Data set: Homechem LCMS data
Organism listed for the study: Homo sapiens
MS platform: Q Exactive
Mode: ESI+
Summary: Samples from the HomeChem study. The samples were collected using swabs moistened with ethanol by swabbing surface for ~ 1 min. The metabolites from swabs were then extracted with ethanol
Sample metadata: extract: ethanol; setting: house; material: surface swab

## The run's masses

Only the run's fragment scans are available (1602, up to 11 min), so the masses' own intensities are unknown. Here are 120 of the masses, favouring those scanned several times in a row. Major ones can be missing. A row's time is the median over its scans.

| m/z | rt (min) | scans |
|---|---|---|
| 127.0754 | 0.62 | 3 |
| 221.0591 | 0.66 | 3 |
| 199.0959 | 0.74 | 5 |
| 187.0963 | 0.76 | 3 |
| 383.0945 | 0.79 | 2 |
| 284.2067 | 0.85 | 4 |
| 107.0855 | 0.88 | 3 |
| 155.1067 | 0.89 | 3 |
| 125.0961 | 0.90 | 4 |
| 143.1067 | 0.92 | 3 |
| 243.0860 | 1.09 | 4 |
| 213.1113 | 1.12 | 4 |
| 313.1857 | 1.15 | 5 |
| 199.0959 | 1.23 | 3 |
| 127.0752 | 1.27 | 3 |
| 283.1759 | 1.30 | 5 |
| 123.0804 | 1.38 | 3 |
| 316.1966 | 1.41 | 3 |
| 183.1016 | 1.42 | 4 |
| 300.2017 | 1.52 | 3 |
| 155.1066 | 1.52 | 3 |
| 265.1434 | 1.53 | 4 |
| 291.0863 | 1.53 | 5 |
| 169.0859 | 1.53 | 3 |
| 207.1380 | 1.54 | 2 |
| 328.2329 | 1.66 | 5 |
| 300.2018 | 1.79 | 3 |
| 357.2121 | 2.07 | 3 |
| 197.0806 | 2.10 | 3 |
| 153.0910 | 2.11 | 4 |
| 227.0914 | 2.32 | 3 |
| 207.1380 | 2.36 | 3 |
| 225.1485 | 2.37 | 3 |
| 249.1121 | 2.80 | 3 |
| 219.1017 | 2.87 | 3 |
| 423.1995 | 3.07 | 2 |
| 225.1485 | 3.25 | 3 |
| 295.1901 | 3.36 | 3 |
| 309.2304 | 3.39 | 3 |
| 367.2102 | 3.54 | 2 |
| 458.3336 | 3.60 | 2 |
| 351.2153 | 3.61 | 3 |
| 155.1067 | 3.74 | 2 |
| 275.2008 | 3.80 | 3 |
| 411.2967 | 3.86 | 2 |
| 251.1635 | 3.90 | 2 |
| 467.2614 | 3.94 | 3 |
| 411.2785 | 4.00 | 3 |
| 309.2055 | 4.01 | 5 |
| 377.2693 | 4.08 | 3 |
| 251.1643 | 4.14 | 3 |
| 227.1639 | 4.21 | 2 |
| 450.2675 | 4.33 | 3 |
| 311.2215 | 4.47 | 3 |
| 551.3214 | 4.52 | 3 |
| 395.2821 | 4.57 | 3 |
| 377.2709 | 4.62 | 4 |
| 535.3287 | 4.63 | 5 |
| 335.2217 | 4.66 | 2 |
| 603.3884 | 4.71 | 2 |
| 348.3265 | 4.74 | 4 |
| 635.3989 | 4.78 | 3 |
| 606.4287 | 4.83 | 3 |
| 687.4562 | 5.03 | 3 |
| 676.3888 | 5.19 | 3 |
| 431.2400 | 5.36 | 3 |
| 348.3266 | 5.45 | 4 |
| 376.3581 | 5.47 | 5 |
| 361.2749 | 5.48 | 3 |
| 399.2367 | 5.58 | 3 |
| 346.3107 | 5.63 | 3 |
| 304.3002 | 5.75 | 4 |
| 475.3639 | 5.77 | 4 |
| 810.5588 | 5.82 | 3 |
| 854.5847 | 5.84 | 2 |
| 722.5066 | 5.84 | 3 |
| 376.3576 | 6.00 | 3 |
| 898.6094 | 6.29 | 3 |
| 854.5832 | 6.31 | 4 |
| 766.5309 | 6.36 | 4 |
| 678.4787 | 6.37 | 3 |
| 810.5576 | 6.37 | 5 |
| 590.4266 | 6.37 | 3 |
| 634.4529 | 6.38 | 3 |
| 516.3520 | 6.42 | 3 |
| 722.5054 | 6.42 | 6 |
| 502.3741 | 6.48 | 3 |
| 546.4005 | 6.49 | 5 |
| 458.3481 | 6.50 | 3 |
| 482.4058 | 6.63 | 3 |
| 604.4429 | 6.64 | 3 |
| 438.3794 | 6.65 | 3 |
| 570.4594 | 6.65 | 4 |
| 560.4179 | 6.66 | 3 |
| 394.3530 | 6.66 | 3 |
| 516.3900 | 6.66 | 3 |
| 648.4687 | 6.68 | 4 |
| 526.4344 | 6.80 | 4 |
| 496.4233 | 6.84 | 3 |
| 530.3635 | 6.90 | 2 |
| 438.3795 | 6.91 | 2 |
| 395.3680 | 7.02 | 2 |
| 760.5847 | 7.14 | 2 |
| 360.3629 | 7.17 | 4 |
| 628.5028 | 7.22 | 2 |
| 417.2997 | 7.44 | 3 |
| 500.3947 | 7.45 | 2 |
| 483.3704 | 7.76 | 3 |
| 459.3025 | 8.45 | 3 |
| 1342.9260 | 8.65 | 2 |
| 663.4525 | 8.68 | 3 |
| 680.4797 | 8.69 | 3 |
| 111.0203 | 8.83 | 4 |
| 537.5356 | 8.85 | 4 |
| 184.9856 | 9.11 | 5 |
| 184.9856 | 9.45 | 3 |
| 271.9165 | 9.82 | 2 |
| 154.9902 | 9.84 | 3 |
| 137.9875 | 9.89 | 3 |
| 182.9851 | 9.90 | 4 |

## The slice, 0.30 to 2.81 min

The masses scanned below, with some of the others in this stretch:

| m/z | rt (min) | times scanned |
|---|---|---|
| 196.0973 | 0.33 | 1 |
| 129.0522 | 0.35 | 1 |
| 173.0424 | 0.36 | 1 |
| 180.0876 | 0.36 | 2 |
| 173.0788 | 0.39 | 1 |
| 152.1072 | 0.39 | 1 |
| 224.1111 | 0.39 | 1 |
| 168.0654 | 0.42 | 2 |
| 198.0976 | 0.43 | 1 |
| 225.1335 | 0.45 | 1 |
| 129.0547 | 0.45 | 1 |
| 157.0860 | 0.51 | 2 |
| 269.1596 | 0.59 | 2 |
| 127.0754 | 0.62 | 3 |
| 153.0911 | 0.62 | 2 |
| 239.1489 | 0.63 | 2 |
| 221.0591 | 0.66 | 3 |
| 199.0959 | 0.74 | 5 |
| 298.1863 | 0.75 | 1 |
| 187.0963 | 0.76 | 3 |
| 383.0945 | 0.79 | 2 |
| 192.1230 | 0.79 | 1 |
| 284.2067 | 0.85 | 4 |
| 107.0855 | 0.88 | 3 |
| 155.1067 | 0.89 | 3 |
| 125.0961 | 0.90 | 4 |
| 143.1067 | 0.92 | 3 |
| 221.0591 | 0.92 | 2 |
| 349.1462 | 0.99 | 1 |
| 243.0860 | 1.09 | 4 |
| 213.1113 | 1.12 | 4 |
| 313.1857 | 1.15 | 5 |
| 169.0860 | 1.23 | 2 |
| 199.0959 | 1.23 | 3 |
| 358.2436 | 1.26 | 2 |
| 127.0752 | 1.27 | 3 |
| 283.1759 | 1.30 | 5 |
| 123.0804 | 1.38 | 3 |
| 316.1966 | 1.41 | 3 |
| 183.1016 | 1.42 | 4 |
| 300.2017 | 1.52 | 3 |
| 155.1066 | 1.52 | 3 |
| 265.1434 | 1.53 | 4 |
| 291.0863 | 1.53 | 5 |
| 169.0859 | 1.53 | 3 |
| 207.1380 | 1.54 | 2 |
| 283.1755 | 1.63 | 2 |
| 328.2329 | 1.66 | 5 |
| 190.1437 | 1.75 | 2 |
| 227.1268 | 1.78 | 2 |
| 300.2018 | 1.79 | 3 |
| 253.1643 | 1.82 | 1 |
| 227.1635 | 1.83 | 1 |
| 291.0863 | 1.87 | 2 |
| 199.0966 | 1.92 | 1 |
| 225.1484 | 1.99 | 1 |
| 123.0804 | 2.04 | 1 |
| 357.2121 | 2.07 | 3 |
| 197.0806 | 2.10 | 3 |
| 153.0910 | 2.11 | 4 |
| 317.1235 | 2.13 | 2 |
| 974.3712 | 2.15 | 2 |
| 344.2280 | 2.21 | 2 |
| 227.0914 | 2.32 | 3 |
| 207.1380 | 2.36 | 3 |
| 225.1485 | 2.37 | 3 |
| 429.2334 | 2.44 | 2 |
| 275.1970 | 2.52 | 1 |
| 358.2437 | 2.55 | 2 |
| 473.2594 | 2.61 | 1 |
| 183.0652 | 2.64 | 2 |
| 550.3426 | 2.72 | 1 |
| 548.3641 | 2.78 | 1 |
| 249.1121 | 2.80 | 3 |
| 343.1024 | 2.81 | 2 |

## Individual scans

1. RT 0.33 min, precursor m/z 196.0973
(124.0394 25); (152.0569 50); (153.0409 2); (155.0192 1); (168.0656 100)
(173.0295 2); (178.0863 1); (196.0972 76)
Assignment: Likely formula C10H14NO3 ([M]+, ion C10H14NO3+). (p = 0.83).
Peaks:
- 196.0972 C10H14NO3+ (precursor)
- 168.0656 C8H10NO3+ (C2H4 lost)
- 124.0394 C6H6NO2+ (C4H8O lost)
Candidates for C10H14NO3 [M]+, with the chance of each:
- 0.17 CCOC(=O)c1ccc[n+](CCO)c1 (in silico)
- 0.04 CCOC(=O)c1cc[n+](CCO)cc1 (in silico)
- 0.79 other

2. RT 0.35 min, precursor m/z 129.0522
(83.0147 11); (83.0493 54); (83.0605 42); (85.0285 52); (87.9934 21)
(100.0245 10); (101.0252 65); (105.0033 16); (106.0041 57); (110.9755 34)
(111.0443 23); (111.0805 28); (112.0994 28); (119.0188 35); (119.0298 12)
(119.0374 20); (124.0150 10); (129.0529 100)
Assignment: Small ions: 85.0285 C4H5O2+, 83.0605 C4H7N2+.

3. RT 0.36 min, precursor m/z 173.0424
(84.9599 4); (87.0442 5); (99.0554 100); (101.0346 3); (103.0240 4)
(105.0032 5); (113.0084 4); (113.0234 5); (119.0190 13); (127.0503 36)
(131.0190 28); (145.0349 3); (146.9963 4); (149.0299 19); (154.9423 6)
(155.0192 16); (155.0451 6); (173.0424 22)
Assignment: Small ions: 127.0503 C5H7N2O2+, 99.0554 C4H7N2O+.

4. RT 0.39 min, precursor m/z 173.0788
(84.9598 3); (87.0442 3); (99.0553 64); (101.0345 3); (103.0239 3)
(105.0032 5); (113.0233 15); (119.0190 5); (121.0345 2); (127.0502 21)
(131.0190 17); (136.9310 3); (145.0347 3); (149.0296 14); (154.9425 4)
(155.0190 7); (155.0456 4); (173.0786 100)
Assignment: Ion formula probably C6H14NaO4+. This ion alone may not settle the call.

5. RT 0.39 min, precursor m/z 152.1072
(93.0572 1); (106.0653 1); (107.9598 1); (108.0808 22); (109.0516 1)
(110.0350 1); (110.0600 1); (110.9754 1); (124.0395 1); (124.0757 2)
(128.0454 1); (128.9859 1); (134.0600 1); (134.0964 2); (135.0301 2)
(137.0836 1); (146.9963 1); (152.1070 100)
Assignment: Likely formula C9H13NO ([M+H]+, ion C9H14NO+). (p = 0.86).
Peaks:
- 152.1070 C9H14NO+ (precursor)
- 134.0964 C9H12N+ (H2O lost)
- 124.0757 C7H10NO+ (C2H4 lost)
- 108.0808 C7H10N+ (C2H4O lost)
- 106.0653 C7H8N+ (C2H6O lost)

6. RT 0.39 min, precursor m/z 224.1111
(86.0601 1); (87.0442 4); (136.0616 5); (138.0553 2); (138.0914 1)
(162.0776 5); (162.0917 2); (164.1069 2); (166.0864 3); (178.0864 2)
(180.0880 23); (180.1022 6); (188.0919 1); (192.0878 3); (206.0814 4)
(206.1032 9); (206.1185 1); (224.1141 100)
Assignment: Small ions: 87.0442 C4H7O2+, 86.0601 C4H8NO+.

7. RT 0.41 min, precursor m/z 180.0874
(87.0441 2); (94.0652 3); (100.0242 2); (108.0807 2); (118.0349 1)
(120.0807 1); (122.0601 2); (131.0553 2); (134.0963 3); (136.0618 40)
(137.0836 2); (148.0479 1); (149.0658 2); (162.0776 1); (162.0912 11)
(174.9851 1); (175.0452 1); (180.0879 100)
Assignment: Ion formula probably C7H10N5O+. (p = 0.61).
Peaks:
- 180.0879 C7H10N5O+ (precursor)
- 136.0618 C5H6N5+ (C2H4O lost)
Candidates for C7H9N5O [M+H]+, with the chance of each:
- 0.29 2-(6-aminopurin-9-yl)ethanol, Nc1ncnc2c1ncn2CCO
- 0.11 2-(6-imino-7H-purin-1-yl)ethanol, N=c1c2[nH]cnc2ncn1CCO
- 0.60 other

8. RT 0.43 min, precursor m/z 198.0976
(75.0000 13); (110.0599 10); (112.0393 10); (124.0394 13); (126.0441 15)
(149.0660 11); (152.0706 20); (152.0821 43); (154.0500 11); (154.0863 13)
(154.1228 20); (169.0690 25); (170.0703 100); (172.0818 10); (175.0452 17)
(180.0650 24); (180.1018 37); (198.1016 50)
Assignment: Unknown.

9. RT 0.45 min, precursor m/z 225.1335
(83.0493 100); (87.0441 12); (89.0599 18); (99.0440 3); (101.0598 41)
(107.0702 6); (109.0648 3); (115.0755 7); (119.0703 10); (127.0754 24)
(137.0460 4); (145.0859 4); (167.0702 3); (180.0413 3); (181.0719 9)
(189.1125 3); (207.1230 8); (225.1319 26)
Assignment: Likely formula C9H20O6 ([M+H]+, ion C9H21O6+). (p = 0.96).
Peaks:
- 225.1319 C9H21O6+ (precursor)
- 207.1230 C9H19O5+ (H2O lost)
- 145.0859 C7H13O3+
- 127.0754 C7H11O2+
- 119.0703 C5H11O3+
- 115.0755 C6H11O2+
- 107.0702 C4H11O3+
- 101.0598 C5H9O2+
- 89.0599 C4H9O2+
- 87.0441 C4H7O2+
- 83.0493 C5H7O+

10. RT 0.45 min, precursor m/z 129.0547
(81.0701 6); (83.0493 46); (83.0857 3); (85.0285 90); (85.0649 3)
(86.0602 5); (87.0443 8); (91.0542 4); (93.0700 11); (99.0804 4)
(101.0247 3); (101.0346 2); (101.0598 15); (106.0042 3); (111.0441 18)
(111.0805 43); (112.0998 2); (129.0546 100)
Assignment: Composition C6H9O3+; not identified further. (p = 1.00).
Peaks:
- 129.0546 C6H9O3+ (precursor)
- 111.0441 C6H7O2+ (H2O lost)
- 101.0598 C5H9O2+ (CO lost)
- 87.0443 C4H7O2+ (C2H2O lost)
- 85.0285 C4H5O2+ (C2H4O lost)
- 83.0493 C5H7O+ (CH2O2 lost)

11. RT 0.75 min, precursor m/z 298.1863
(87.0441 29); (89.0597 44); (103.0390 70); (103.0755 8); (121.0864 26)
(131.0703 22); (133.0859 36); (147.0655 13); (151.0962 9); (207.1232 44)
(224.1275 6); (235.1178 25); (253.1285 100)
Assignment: Composition C12H28NO7+; not identified further. (p = 1.00).
Peaks:
- 253.1285 C10H21O7+ (C2H7N lost)
- 235.1178 C10H19O6+
- 207.1232 C9H19O5+ (C3H9NO2 lost)
- 151.0962 C6H15O4+
- 147.0655 C6H11O4+
- 133.0859 C6H13O3+
- 131.0703 C6H11O3+
- 121.0864 C5H13O3+
- 103.0755 C5H11O2+
- 103.0390 C4H7O3+
- 89.0597 C4H9O2+
- 87.0441 C4H7O2+

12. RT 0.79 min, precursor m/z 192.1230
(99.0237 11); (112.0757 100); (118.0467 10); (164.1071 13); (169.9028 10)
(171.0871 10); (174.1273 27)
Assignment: Composition C8H18NO4+; not identified further. (p = 0.99).
Peaks:
- 112.0757 C6H10NO+
Candidates for C8H17NO4 [M+H]+, with the chance of each:
- 0.06 4-[2-(2-hydroxyethoxy)ethylamino]butanoic acid, O=C(O)CCCNCCOCCO
- 0.04 CC(C)C(NC(C)C(O)O)C(=O)O
- 0.90 other

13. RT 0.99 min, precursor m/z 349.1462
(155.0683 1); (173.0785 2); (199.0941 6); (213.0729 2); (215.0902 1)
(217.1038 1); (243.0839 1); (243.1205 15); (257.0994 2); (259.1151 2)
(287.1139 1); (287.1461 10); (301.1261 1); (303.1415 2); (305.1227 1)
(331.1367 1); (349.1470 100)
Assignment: Likely formula C13H26O9 ([M+Na]+, ion C13H26NaO9+). (p = 0.96).
Peaks:
- 349.1470 C13H26NaO9+ (precursor)
- 331.1367 C13H24NaO8+ (H2O lost)
- 303.1415 C12H24NaO7+ (CH2O2 lost)
- 301.1261 C12H22NaO7+ (CH4O2 lost)
- 287.1461 C12H24NaO6+ (CH2O3 lost)
- 259.1151 C10H20NaO6+ (C3H6O3 lost)
- 257.0994 C10H18NaO6+ (C3H8O3 lost)
- 243.1205 C10H20NaO5+
- 243.0839 C9H16NaO6+
- 217.1038 C8H18NaO5+
- 213.0729 C8H14NaO5+
- 199.0941 C8H16NaO4+
- 173.0785 C6H14NaO4+
- 155.0683 C6H12NaO3+
Candidates for C13H26O9 [M+Na]+, with the chance of each:
- 0.16 O=C(O)OCCOCCOCCOCCOCCOCCO
- 0.84 other

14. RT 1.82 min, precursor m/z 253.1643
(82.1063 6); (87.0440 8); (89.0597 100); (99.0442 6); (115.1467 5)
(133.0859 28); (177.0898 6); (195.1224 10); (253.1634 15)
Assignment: Likely formula C11H24O6 ([M+H]+, ion C11H25O6+). (p = 0.99).
Peaks:
- 253.1634 C11H25O6+ (precursor)
- 195.1224 C8H19O5+ (C3H6O lost)
- 133.0859 C6H13O3+
- 99.0442 C5H7O2+
- 89.0597 C4H9O2+
- 87.0440 C4H7O2+

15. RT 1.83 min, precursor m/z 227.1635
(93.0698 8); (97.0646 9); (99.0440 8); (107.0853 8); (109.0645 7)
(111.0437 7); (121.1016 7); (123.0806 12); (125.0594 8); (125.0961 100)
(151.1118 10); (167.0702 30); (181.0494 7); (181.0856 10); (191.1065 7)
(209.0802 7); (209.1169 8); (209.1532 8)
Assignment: Likely formula C13H22O3 ([M+H]+, ion C13H23O3+). (p = 0.95).
Peaks:
- 209.1532 C13H21O2+ (H2O lost)
- 151.1118 C10H15O+ (C3H8O2 lost)
- 125.0961 C8H13O+
- 125.0594 C7H9O2+
- 123.0806 C8H11O+
- 121.1016 C9H13+
- 111.0437 C6H7O2+
- 109.0645 C7H9O+
- 107.0853 C8H11+
- 99.0440 C5H7O2+
- 97.0646 C6H9O+
- 93.0698 C7H9+

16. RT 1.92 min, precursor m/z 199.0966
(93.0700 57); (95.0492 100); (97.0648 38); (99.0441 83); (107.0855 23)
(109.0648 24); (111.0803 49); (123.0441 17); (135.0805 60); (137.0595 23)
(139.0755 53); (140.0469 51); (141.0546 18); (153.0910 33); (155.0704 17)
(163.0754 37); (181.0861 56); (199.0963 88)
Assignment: Likely formula C10H14O4 ([M+H]+, ion C10H15O4+). (p = 0.85).
Peaks:
- 199.0963 C10H15O4+ (precursor)
- 181.0861 C10H13O3+ (H2O lost)
- 163.0754 C10H11O2+ (2 H2O lost)
- 155.0704 C8H11O3+ (C2H4O lost)
- 153.0910 C9H13O2+ (CH2O2 lost)
- 141.0546 C7H9O3+ (C3H6O lost)
- 140.0469 C7H8O3+•
- 139.0755 C8H11O2+ (C2H4O2 lost)
- 137.0595 C8H9O2+ (C2H6O2 lost)
- 135.0805 C9H11O+ (CH2O2 + H2O lost)
- 123.0441 C7H7O2+ (C3H8O2 lost)
- 111.0803 C7H11O+ (C3H4O3 lost)
- 109.0648 C7H9O+ (C3H6O3 lost)
- 107.0855 C8H11+ (C2H4O4 lost)
- 99.0441 C5H7O2+
- 97.0648 C6H9O+
- 95.0492 C6H7O+
- 93.0700 C7H9+

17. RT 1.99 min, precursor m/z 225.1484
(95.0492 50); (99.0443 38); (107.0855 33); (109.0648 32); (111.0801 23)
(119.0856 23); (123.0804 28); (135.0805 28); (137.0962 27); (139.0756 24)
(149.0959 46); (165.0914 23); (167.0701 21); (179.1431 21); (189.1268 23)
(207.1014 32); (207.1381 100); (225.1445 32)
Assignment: Likely formula C13H20O3 ([M+H]+, ion C13H21O3+). (p = 0.89).
Peaks:
- 207.1381 C13H19O2+ (H2O lost)
- 189.1268 C13H17O+ (2 H2O lost)
- 179.1431 C12H19O+ (CH2O2 lost)
- 167.0701 C9H11O3+ (C4H10 lost)
- 165.0914 C10H13O2+ (C3H8O lost)
- 149.0959 C10H13O+ (C3H8O2 lost)
- 139.0756 C8H11O2+ (C5H10O lost)
- 137.0962 C9H13O+ (C4H8O2 lost)
- 135.0805 C9H11O+ (C4H10O2 lost)
- 123.0804 C8H11O+
- 119.0856 C9H11+
- 111.0801 C7H11O+
- 109.0648 C7H9O+
- 107.0855 C8H11+
- 99.0443 C5H7O2+
- 95.0492 C6H7O+

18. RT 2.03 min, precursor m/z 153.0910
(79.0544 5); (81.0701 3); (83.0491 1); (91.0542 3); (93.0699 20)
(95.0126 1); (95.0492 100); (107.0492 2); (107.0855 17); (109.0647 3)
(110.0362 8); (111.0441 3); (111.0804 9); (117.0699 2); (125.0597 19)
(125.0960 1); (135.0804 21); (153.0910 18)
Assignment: Composition C9H13O2+; not identified further. (p = 1.00).
Peaks:
- 153.0910 C9H13O2+ (precursor)
- 135.0804 C9H11O+ (H2O lost)
- 125.0597 C7H9O2+ (C2H4 lost)
- 111.0804 C7H11O+ (C2H2O lost)
- 107.0855 C8H11+ (CH2O2 lost)
- 95.0492 C6H7O+ (C3H6O lost)
- 93.0699 C7H9+ (C2H4O2 lost)
- 79.0544 C6H7+ (C3H6O2 lost)

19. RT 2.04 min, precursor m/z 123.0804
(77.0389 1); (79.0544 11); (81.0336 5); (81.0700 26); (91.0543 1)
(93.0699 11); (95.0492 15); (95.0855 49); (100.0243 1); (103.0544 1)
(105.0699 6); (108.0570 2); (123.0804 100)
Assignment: Composition C8H11O+; not identified further. (p = 1.00).
Peaks:
- 123.0804 C8H11O+ (precursor)
- 105.0699 C8H9+ (H2O lost)
- 95.0855 C7H11+ (CO lost)
- 95.0492 C6H7O+ (C2H4 lost)
- 93.0699 C7H9+ (CH2O lost)
- 81.0700 C6H9+ (C2H2O lost)
- 81.0336 C5H5O+ (C3H6 lost)
- 79.0544 C6H7+ (C2H4O lost)

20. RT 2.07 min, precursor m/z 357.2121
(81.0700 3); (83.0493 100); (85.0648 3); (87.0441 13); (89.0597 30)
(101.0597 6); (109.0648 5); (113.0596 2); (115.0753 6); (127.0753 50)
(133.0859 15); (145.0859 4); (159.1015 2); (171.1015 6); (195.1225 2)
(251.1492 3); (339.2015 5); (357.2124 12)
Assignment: Likely formula C15H32O9 ([M+H]+, ion C15H33O9+). (p = 0.99). Likely class: Organooxygen compounds.
Peaks:
- 357.2124 C15H33O9+ (precursor)
- 339.2015 C15H31O8+ (H2O lost)
- 171.1015 C9H15O3+
- 145.0859 C7H13O3+
- 133.0859 C6H13O3+
- 127.0753 C7H11O2+
- 115.0753 C6H11O2+
- 109.0648 C7H9O+
- 101.0597 C5H9O2+
- 89.0597 C4H9O2+
- 87.0441 C4H7O2+
- 83.0493 C5H7O+

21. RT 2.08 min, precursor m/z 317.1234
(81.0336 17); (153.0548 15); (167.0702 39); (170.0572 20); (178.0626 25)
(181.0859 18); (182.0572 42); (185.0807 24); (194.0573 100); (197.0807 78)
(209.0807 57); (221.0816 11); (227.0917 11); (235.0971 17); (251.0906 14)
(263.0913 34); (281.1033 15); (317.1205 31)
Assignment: Likely formula C14H20O8 ([M+H]+, ion C14H21O8+). (p = 0.97).
Peaks:
- 317.1205 C14H21O8+ (precursor)
- 281.1033 C14H17O6+ (2 H2O lost)
- 263.0913 C14H15O5+ (3 H2O lost)
- 251.0906 C13H15O5+
- 235.0971 C13H15O4+
- 227.0917 C11H15O5+ (C3H6O3 lost)
- 221.0816 C12H13O4+
- 209.0807 C11H13O4+
- 197.0807 C10H13O4+
- 194.0573 C10H10O4+•
- 185.0807 C9H13O4+
- 182.0572 C9H10O4+•
- 181.0859 C10H13O3+
- 178.0626 C10H10O3+•
- 170.0572 C8H10O4+•
- 167.0702 C9H11O3+
- 153.0548 C8H9O3+
- 81.0336 C5H5O+

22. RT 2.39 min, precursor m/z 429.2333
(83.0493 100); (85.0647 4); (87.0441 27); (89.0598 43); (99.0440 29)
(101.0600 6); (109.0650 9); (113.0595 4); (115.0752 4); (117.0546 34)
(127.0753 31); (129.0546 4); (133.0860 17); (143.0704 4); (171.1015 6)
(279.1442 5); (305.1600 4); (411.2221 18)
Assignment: Likely formula C18H36O11 ([M+H]+, ion C18H37O11+). (p = 0.92).
Peaks:
- 411.2221 C18H35O10+ (H2O lost)
- 279.1442 C12H23O7+
- 171.1015 C9H15O3+
- 143.0704 C7H11O3+
- 133.0860 C6H13O3+
- 129.0546 C6H9O3+
- 127.0753 C7H11O2+
- 117.0546 C5H9O3+
- 115.0752 C6H11O2+
- 113.0595 C6H9O2+
- 109.0650 C7H9O+
- 101.0600 C5H9O2+
- 99.0440 C5H7O2+
- 89.0598 C4H9O2+
- 87.0441 C4H7O2+
- 85.0647 C5H9O+
- 83.0493 C5H7O+

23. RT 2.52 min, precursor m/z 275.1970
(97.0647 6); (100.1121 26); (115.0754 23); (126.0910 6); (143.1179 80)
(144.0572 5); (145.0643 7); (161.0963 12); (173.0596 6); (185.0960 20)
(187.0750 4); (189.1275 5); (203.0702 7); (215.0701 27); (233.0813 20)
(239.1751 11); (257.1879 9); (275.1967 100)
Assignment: Likely formula C13H26N2O4 ([M+H]+, ion C13H27N2O4+). (p = 0.96).
Peaks:
- 275.1967 C13H27N2O4+ (precursor)
- 239.1751 C13H23N2O2+ (2 H2O lost)
- 161.0963 C11H13O+
- 145.0643 C10H9O+
- 143.1179 C7H15N2O+
- 126.0910 C7H12NO+
- 115.0754 C6H11O2+
- 100.1121 C6H14N+
- 97.0647 C6H9O+

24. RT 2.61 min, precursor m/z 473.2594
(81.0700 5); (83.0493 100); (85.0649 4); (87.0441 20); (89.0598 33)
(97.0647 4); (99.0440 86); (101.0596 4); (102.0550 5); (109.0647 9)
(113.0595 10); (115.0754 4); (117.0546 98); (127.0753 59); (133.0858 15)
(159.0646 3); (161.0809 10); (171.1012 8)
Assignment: Ion formula probably C20H41O12+. (p = 0.78).
Peaks:
- 171.1012 C9H15O3+
- 161.0809 C7H13O4+
- 133.0858 C6H13O3+
- 127.0753 C7H11O2+
- 117.0546 C5H9O3+
- 115.0754 C6H11O2+
- 113.0595 C6H9O2+
- 109.0647 C7H9O+
- 99.0440 C5H7O2+
- 89.0598 C4H9O2+
- 87.0441 C4H7O2+
- 83.0493 C5H7O+
- 81.0700 C6H9+

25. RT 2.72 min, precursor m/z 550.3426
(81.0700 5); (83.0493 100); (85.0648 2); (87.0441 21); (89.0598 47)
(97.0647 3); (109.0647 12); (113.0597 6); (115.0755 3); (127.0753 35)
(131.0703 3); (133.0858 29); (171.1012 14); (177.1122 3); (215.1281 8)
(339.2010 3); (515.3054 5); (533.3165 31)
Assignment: Likely formula C23H48O13 ([M+NH4]+, ion C23H52NO13+). (p = 0.93).
Peaks:
- 533.3165 C23H49O13+ (NH3 lost)
- 515.3054 C23H47O12+ (H2O + NH3 lost)
- 215.1281 C11H19O4+
- 171.1012 C9H15O3+
- 133.0858 C6H13O3+
- 127.0753 C7H11O2+
- 113.0597 C6H9O2+
- 109.0647 C7H9O+
- 89.0598 C4H9O2+
- 87.0441 C4H7O2+
- 83.0493 C5H7O+
- 81.0700 C6H9+
Candidates for C23H48O13 [M+NH4]+, with the chance of each:
- 0.08 OCCOCCOCCOCCOCCOCC(O)COCCOCCOCCOCCOCCO (in silico)
- 0.06 OCCOCCOCCOCCOCCOCC(O)CC(O)COCCOCCOCCOCCO (in silico)
- 0.86 other

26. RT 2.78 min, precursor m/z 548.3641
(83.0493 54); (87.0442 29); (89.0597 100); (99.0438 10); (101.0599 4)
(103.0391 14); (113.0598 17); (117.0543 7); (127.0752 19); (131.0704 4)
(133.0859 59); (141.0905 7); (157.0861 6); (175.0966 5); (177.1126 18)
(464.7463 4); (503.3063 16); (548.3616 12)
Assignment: Likely formula C24H50O12 ([M+NH4]+, ion C24H54NO12+). (p = 0.89).
Peaks:
- 548.3616 C24H54NO12+ (precursor)
- 503.3063 C22H47O12+ (C2H7N lost)
- 177.1126 C8H17O4+
- 175.0966 C8H15O4+
- 157.0861 C8H13O3+
- 141.0905 C8H13O2+
- 133.0859 C6H13O3+
- 131.0704 C6H11O3+
- 127.0752 C7H11O2+
- 117.0543 C5H9O3+
- 113.0598 C6H9O2+
- 103.0391 C4H7O3+
- 101.0599 C5H9O2+
- 99.0438 C5H7O2+
- 89.0597 C4H9O2+
- 87.0442 C4H7O2+
- 83.0493 C5H7O+

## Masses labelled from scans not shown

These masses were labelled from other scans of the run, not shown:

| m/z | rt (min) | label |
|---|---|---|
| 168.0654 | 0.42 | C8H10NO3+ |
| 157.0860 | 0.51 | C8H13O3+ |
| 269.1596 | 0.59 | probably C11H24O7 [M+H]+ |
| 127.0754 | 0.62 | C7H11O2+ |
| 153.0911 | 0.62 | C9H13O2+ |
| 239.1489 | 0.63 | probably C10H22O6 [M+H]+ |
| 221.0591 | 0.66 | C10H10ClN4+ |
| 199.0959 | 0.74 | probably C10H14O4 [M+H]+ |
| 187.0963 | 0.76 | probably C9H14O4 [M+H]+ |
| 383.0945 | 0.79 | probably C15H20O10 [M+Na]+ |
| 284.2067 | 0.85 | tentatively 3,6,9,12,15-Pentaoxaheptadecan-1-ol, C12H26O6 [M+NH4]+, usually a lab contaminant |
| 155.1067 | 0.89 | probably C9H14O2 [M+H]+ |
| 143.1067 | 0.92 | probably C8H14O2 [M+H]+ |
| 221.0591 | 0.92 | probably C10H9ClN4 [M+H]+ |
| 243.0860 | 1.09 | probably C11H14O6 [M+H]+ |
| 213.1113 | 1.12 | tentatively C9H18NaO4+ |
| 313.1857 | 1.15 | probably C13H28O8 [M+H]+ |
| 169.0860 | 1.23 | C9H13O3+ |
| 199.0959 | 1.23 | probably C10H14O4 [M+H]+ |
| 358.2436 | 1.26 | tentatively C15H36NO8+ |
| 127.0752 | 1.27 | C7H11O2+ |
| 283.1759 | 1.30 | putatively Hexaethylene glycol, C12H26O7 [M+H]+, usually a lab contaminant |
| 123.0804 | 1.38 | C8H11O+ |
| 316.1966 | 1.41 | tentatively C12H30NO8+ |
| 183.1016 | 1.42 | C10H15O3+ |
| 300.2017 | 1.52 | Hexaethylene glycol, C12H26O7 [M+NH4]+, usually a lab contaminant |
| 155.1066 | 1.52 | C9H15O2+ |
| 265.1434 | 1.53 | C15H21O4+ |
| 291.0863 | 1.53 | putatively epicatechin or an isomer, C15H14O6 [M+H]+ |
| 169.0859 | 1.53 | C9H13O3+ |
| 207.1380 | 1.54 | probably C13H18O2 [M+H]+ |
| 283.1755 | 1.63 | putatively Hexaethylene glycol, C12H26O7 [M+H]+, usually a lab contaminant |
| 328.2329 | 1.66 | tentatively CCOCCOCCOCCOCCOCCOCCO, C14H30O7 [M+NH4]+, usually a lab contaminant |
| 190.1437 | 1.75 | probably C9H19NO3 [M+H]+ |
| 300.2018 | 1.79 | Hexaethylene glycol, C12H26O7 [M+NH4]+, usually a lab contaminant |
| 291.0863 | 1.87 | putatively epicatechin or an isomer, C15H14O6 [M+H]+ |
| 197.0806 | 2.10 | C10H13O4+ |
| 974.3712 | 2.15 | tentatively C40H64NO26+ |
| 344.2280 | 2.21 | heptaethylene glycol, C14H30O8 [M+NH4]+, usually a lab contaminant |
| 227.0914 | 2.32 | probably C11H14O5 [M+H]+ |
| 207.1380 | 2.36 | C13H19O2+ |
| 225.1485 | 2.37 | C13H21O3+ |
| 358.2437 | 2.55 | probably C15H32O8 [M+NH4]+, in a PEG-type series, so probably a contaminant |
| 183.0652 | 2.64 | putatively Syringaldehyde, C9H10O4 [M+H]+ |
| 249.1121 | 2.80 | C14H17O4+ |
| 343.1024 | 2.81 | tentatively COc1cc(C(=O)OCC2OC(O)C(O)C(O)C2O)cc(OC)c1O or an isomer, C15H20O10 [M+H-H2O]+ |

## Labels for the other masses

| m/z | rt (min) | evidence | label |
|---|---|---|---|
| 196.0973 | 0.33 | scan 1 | probably C10H14NO3 [M]+ |
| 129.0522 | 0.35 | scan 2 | unknown |
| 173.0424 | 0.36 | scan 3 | unknown |
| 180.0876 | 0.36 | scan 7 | tentatively C7H10N5O+ |
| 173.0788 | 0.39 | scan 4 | tentatively C6H14NaO4+ |
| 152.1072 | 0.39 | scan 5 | probably C9H13NO [M+H]+ |
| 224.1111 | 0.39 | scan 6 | unknown |
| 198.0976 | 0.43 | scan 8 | unknown |
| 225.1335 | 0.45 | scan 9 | probably C9H20O6 [M+H]+ |
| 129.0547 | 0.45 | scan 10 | C6H9O3+ |
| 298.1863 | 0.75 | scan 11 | C12H28NO7+ |
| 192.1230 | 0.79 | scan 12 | C8H18NO4+ |
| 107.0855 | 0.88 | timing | probably [M+H-2H2O]+ of the molecule that gives 143.1067 (C8H14O2) |
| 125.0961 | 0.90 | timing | probably [M+H-H2O]+ of the molecule that gives 143.1067 (C8H14O2) |
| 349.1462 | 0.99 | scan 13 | probably C13H26O9 [M+Na]+ |
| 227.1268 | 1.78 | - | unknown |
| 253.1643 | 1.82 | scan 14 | probably C11H24O6 [M+H]+ |
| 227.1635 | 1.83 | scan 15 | probably C13H22O3 [M+H]+ |
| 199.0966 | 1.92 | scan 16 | probably C10H14O4 [M+H]+ |
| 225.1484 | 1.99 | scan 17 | probably C13H20O3 [M+H]+ |
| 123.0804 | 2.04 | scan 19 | C8H11O+ |
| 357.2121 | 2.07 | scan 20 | probably C15H32O9 [M+H]+ |
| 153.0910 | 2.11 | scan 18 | C9H13O2+ |
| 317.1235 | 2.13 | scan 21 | probably C14H20O8 [M+H]+ |
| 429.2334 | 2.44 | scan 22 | probably C18H36O11 [M+H]+ |
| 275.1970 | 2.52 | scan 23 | probably C13H26N2O4 [M+H]+ |
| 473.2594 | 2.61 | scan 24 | tentatively C20H41O12+ |
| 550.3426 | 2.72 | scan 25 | probably C23H48O13 [M+NH4]+ |
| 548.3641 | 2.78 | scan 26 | probably C24H50O12 [M+NH4]+, in a PEG-type series, so probably a contaminant |

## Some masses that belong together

- At 0.92 min, 3 masses probably come from one molecule, C8H14O2: 143.1067 [M+H]+, 125.0961 [M+H-H2O]+ and 107.0855 [M+H-2H2O]+.